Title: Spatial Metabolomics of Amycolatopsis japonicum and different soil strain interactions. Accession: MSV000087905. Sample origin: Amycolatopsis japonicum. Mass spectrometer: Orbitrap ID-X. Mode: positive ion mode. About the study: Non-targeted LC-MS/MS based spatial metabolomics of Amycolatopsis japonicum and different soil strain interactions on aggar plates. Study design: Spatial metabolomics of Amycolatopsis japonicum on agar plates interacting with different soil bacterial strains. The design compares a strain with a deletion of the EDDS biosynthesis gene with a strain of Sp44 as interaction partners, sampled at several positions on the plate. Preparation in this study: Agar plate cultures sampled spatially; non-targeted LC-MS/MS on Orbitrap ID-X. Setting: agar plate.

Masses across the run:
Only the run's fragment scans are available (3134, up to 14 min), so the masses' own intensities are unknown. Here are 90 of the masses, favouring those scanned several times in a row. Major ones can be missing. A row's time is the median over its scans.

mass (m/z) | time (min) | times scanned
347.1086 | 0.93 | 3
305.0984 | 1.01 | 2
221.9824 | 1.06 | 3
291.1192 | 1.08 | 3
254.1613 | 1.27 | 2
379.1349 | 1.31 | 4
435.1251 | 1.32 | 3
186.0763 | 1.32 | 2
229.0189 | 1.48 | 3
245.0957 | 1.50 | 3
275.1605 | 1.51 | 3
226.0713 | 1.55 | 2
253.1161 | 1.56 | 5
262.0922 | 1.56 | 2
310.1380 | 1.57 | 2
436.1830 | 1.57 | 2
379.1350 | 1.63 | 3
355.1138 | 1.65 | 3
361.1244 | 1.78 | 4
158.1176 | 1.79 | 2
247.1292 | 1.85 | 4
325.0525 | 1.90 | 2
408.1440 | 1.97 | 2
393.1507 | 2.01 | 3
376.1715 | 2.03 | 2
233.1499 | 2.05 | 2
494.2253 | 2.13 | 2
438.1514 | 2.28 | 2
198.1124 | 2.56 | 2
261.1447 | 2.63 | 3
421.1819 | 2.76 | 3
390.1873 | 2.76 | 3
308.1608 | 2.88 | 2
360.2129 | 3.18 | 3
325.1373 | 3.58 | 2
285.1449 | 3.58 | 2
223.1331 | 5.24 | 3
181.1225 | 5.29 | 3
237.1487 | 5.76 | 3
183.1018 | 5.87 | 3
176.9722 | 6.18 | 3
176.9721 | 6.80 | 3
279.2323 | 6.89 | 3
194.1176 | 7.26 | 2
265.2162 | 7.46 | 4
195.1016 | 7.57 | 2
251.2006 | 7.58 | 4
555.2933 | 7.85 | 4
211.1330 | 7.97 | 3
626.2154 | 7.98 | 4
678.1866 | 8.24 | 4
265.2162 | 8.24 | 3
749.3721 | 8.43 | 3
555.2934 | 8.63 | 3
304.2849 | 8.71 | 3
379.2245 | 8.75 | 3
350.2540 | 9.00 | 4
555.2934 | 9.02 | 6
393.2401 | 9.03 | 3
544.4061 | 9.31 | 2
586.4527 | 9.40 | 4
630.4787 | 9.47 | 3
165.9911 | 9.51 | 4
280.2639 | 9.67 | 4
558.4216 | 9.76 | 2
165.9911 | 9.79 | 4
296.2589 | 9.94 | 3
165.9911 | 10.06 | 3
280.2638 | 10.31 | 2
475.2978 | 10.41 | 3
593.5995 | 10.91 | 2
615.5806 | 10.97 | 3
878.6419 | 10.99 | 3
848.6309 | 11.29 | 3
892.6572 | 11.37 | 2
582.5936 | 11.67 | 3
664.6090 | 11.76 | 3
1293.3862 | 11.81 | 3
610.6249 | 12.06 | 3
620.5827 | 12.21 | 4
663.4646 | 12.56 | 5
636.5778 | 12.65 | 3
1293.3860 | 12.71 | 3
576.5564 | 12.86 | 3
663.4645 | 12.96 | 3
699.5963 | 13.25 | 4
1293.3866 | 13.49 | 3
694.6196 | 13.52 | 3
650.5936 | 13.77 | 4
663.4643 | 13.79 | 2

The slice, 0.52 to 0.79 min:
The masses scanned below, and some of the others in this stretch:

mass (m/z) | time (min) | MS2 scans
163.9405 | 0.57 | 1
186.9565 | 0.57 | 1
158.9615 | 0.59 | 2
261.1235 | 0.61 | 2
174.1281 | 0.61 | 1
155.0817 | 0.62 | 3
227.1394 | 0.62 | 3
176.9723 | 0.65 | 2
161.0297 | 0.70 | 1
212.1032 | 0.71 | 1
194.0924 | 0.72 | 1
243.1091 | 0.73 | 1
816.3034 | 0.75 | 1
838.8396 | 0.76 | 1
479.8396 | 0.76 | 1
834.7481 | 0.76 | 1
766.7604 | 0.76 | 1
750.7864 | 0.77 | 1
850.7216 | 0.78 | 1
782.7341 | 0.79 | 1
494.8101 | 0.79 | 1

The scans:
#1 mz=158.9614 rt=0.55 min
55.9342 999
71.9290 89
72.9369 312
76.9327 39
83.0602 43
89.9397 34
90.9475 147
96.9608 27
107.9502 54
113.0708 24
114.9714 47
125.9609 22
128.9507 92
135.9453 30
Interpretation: Reads as salt cluster ion.

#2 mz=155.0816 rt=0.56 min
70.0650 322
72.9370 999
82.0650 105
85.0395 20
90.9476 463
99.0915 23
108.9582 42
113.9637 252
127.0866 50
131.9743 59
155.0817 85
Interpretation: Ion formula probably C7H11N2O2+. Some main peaks are unassigned, so the spectrum may be mixed.

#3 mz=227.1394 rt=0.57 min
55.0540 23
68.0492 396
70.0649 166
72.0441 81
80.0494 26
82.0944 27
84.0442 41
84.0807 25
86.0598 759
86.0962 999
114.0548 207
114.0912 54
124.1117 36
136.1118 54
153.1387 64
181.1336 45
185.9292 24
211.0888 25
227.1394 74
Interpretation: Tentative: cyclo(L-Leu-L-4-Hyp) (C11H18N2O3, [M+H]+), CC(C)CC1NC(=O)C2CC(O)CN2C1=O, or a close isomer.
Fragment ions:
- 68.0492: C4H6N+ (loss of C7H13NO3)
- 70.0649: C4H8N+ (loss of C7H11NO3)
- 72.0441: C3H6NO+ (loss of C8H13NO2)
- 80.0494: C5H6N+ (loss of C6H13NO3)
- 86.0598: C4H8NO+ (loss of C7H11NO2)
- 86.0962: C5H12N+ (loss of C6H7NO3)
- 114.0548: C5H8NO2+ (loss of C6H11NO)
- 114.0912: C6H12NO+ (loss of C5H7NO2)
- 124.1117: C8H14N+ (loss of C3H5NO3)
- 136.1118: C9H14N+ (loss of C2H5NO3)
- 153.1387: C9H17N2+ (loss of C2H2O3)
- 181.1336: C10H17N2O+ (loss of CH2O2)
- 227.1394: precursor

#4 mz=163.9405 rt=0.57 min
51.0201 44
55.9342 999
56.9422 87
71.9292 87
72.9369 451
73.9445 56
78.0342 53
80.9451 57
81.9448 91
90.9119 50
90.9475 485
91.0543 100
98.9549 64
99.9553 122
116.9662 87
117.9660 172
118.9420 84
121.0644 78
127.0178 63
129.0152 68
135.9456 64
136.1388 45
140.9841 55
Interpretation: Reads as inorganic or metal-containing ion.

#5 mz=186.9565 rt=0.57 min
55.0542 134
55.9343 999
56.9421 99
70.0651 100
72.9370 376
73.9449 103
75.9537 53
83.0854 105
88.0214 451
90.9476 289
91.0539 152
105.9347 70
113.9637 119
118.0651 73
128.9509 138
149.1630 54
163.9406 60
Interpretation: Reads as inorganic or metal-containing ion.

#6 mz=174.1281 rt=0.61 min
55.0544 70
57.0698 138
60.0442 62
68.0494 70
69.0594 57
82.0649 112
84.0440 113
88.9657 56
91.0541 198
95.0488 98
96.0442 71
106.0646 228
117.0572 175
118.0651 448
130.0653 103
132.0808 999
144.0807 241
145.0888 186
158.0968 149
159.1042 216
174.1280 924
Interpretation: Tentatively 2,2,4-Trimethyl-1,2-dihydroquinoline, CC1=CC(C)(C)Nc2ccccc21 (C12H15N, [M+H]+). Likely class: Quinolines and derivatives.
Fragment ions:
- 55.0544: C4H7+ (loss of C8H9N)
- 57.0698: C4H9+ (loss of C8H7N)
- 68.0494: C4H6N+ (loss of C8H10)
- 82.0649: C5H8N+ (loss of C7H8)
- 91.0541: C7H7+ (loss of C5H9N)
- 106.0646: C7H8N+ (loss of C5H8)
- 117.0572: C8H7N+•
- 118.0651: C8H8N+ (loss of C4H8)
- 130.0653: C9H8N+ (loss of C3H8)
- 132.0808: C9H10N+ (loss of C3H6)
- 144.0807: C10H10N+ (loss of C2H6)
- 145.0888: C10H11N+•
- 158.0968: C11H12N+ (loss of CH4)
- 159.1042: C11H13N+•
- 174.1280: precursor
Chance of each structure for C12H15N [M+H]+:
- 2,2,4-Trimethyl-1,2-dihydroquinoline, CC1=CC(C)(C)Nc2ccccc21, p=56%
- something else, p=44%

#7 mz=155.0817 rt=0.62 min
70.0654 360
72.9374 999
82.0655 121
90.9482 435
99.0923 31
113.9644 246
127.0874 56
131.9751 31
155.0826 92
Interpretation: Ion formula probably C7H11N2O2+. Some main peaks are unassigned, so the spectrum may be mixed.

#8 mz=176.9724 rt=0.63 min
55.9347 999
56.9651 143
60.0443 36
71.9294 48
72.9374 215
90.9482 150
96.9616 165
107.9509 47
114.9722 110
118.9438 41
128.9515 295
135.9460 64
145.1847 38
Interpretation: Reads as inorganic or metal-containing ion.

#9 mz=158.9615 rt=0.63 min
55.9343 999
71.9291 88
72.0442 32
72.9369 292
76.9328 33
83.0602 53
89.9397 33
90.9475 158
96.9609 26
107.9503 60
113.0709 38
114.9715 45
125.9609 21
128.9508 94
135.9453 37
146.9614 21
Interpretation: Reads as salt cluster ion.

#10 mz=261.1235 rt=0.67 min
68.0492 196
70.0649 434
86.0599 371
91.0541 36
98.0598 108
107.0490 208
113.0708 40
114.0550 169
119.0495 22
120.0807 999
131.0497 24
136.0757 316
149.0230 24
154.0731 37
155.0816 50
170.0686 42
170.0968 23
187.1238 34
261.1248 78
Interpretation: Ion C14H17N2O3+, likely [M+H]+ of C14H16N2O3; structure open.
Fragment ions:
- 68.0492: C4H6N+ (loss of C10H11NO3)
- 70.0649: C4H8N+ (loss of C10H9NO3)
- 86.0599: C4H8NO+ (loss of C10H9NO2)
- 98.0598: C5H8NO+ (loss of C9H9NO2)
- 107.0490: C7H7O+ (loss of C7H10N2O2)
- 114.0550: C5H8NO2+ (loss of C9H9NO)
- 120.0807: C8H10N+ (loss of C6H7NO3)
- 136.0757: C8H10NO+ (loss of C6H7NO2)
- 155.0816: C7H11N2O2+ (loss of C7H6O)
- 261.1248: precursor

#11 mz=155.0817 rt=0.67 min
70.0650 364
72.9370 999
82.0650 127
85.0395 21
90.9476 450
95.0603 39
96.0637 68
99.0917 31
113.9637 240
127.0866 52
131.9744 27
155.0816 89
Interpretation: Ion formula probably C7H11N2O2+. Some main peaks are unassigned, so the spectrum may be mixed.

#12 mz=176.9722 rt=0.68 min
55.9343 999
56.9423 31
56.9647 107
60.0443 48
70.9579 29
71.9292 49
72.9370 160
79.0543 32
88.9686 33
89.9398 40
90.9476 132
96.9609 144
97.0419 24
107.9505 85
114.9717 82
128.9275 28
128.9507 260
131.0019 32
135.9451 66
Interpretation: Reads as inorganic or metal-containing ion.

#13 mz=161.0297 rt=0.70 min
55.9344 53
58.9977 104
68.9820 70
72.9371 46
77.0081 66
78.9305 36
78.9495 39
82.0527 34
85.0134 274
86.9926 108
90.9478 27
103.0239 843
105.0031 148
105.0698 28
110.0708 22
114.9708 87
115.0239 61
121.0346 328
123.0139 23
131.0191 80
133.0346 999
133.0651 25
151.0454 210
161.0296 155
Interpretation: Probably not a sample metabolite as such: magnesium adduct ion, MgC4H9O5+.

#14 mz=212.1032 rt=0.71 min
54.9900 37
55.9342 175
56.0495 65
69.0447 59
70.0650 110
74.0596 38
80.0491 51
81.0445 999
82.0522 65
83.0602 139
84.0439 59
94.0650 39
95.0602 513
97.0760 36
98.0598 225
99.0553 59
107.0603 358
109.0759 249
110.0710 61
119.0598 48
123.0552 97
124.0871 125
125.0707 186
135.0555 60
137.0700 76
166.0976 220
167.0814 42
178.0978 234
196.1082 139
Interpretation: Ion C9H14N3O3+, likely [M+H]+ of C9H13N3O3; structure open.
Fragment ions:
- 56.0495: C3H6N+ (loss of C6H8N2O3)
- 69.0447: C3H5N2+ (loss of C6H9NO3)
- 70.0650: C4H8N+ (loss of C5H6N2O3)
- 80.0491: C5H6N+ (loss of C4H8N2O3)
- 81.0445: C4H5N2+ (loss of C5H9NO3)
- 83.0602: C4H7N2+ (loss of C5H7NO3)
- 84.0439: C4H6NO+ (loss of C5H8N2O2)
- 95.0602: C5H7N2+ (loss of C4H7NO3)
- 98.0598: C5H8NO+ (loss of C4H6N2O2)
- 99.0553: C4H7N2O+ (loss of C5H7NO2)
- 107.0603: C6H7N2+ (loss of C3H7NO3)
- 109.0759: C6H9N2+ (loss of C3H5NO3)
- 110.0710: C5H8N3+ (loss of C4H6O3)
- 119.0598: C7H7N2+ (loss of C2H7NO3)
- 123.0552: C6H7N2O+ (loss of C3H7NO2)
- 124.0871: C6H10N3+ (loss of C3H4O3)
- 125.0707: C6H9N2O+ (loss of C3H5NO2)
- 135.0555: C7H7N2O+ (loss of C2H7NO2)
- 137.0700: C7H9N2O+ (loss of C2H5NO2)
- 166.0976: C8H12N3O+ (loss of CH2O2)
- 167.0814: C8H11N2O2+ (loss of CH3NO)

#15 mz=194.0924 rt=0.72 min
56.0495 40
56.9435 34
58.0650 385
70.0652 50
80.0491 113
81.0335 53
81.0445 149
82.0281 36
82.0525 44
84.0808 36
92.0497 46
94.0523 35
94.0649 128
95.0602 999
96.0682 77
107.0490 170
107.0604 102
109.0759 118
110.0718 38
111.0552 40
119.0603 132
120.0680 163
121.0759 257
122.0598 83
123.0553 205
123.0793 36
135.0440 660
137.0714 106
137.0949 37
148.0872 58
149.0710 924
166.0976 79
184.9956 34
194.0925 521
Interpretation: Composition C9H12N3O2+; not identified further.
Fragment ions:
- 56.0495: C3H6N+ (loss of C6H6N2O2)
- 58.0650: C3H8N+ (loss of C6H4N2O2)
- 70.0652: C4H8N+ (loss of C5H4N2O2)
- 80.0491: C5H6N+ (loss of C4H6N2O2)
- 81.0335: C5H5O+ (loss of C4H7N3O)
- 81.0445: C4H5N2+ (loss of C5H7NO2)
- 92.0497: C6H6N+ (loss of C3H6N2O2)
- 94.0649: C6H8N+ (loss of C3H4N2O2)
- 95.0602: C5H7N2+ (loss of C4H5NO2)
- 107.0490: C7H7O+ (loss of C2H5N3O)
- 107.0604: C6H7N2+ (loss of C3H5NO2)
- 109.0759: C6H9N2+ (loss of C3H3NO2)
- 111.0552: C5H7N2O+ (loss of C4H5NO)
- 119.0603: C7H7N2+ (loss of C2H5NO2)
- 120.0680: C7H8N2+•
- 121.0759: C7H9N2+ (loss of C2H3NO2)
- 122.0598: C7H8NO+ (loss of C2H4N2O)
- 123.0553: C6H7N2O+ (loss of C3H5NO)
- 135.0440: C8H7O2+ (loss of CH5N3)
- 137.0714: C7H9N2O+ (loss of C2H3NO)
- 148.0872: C8H10N3+ (loss of CH2O2)
- 149.0710: C8H9N2O+ (loss of CH3NO)
- 166.0976: C8H12N3O+ (loss of CO)
- 194.0925: precursor

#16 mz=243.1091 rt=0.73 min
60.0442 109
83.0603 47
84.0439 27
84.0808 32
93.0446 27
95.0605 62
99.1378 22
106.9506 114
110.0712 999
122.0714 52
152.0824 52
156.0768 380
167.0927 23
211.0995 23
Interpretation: Formula C9H14N4O4, ion [M+H]+. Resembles Ser-His (NC(CO)C(=O)NC(Cc1cnc[nH]1)C(=O)O) but not peak for peak; possibly an isomer.
Fragment ions:
- 60.0442: C2H6NO+ (loss of C7H9N3O3)
- 83.0603: C4H7N2+ (loss of C5H8N2O4)
- 95.0605: C5H7N2+ (loss of C4H8N2O4)
- 110.0712: C5H8N3+ (loss of C4H7NO4)
- 122.0714: C6H8N3+ (loss of C3H7NO4)
- 152.0824: C7H10N3O+ (loss of C2H5NO3)
- 156.0768: C6H10N3O2+ (loss of C3H5NO2)
- 167.0927: C7H11N4O+ (loss of C2H4O3)

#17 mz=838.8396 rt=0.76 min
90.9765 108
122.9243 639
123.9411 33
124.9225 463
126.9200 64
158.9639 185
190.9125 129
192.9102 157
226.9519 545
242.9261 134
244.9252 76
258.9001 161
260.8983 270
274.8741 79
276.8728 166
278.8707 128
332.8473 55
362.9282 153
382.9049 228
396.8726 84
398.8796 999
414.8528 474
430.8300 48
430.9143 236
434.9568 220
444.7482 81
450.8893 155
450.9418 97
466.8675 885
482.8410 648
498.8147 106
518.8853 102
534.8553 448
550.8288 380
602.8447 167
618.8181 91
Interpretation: Reads as salt cluster ion. This scan alone may not settle the call.

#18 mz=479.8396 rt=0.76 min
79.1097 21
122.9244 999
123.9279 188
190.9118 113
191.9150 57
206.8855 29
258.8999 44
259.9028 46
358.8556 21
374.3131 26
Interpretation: Reads as inorganic or metal-containing ion.

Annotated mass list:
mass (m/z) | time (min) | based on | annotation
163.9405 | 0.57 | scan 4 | probably an inorganic or metal-containing ion
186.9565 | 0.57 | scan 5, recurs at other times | probably an inorganic or metal-containing ion (perhaps background, or a peak's tail)
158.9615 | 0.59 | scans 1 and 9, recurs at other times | probably a salt cluster ion (perhaps background, or a peak's tail)
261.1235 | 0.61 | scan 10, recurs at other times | probably C14H16N2O3 [M+H]+ (perhaps background, or a peak's tail)
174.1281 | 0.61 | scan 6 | tentatively 2,2,4-Trimethyl-1,2-dihydroquinoline, C12H15N [M+H]+, usually a lab contaminant
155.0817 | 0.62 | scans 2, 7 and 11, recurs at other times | tentatively C7H11N2O2+ (the spectrum may be mixed) (perhaps background, or a peak's tail)
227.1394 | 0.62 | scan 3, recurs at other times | tentatively cyclo(L-Leu-L-4-Hyp) or an isomer, C11H18N2O3 [M+H]+ (perhaps background, or a peak's tail)
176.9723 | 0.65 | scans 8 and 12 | probably an inorganic or metal-containing ion
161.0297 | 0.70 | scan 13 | probably a magnesium adduct ion
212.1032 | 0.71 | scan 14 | probably C9H13N3O3 [M+H]+
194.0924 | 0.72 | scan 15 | C9H12N3O2+
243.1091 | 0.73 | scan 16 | tentatively Ser-His or an isomer, C9H14N4O4 [M+H]+
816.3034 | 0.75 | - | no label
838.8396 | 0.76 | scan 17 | probably a salt cluster ion
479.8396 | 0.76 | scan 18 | probably an inorganic or metal-containing ion
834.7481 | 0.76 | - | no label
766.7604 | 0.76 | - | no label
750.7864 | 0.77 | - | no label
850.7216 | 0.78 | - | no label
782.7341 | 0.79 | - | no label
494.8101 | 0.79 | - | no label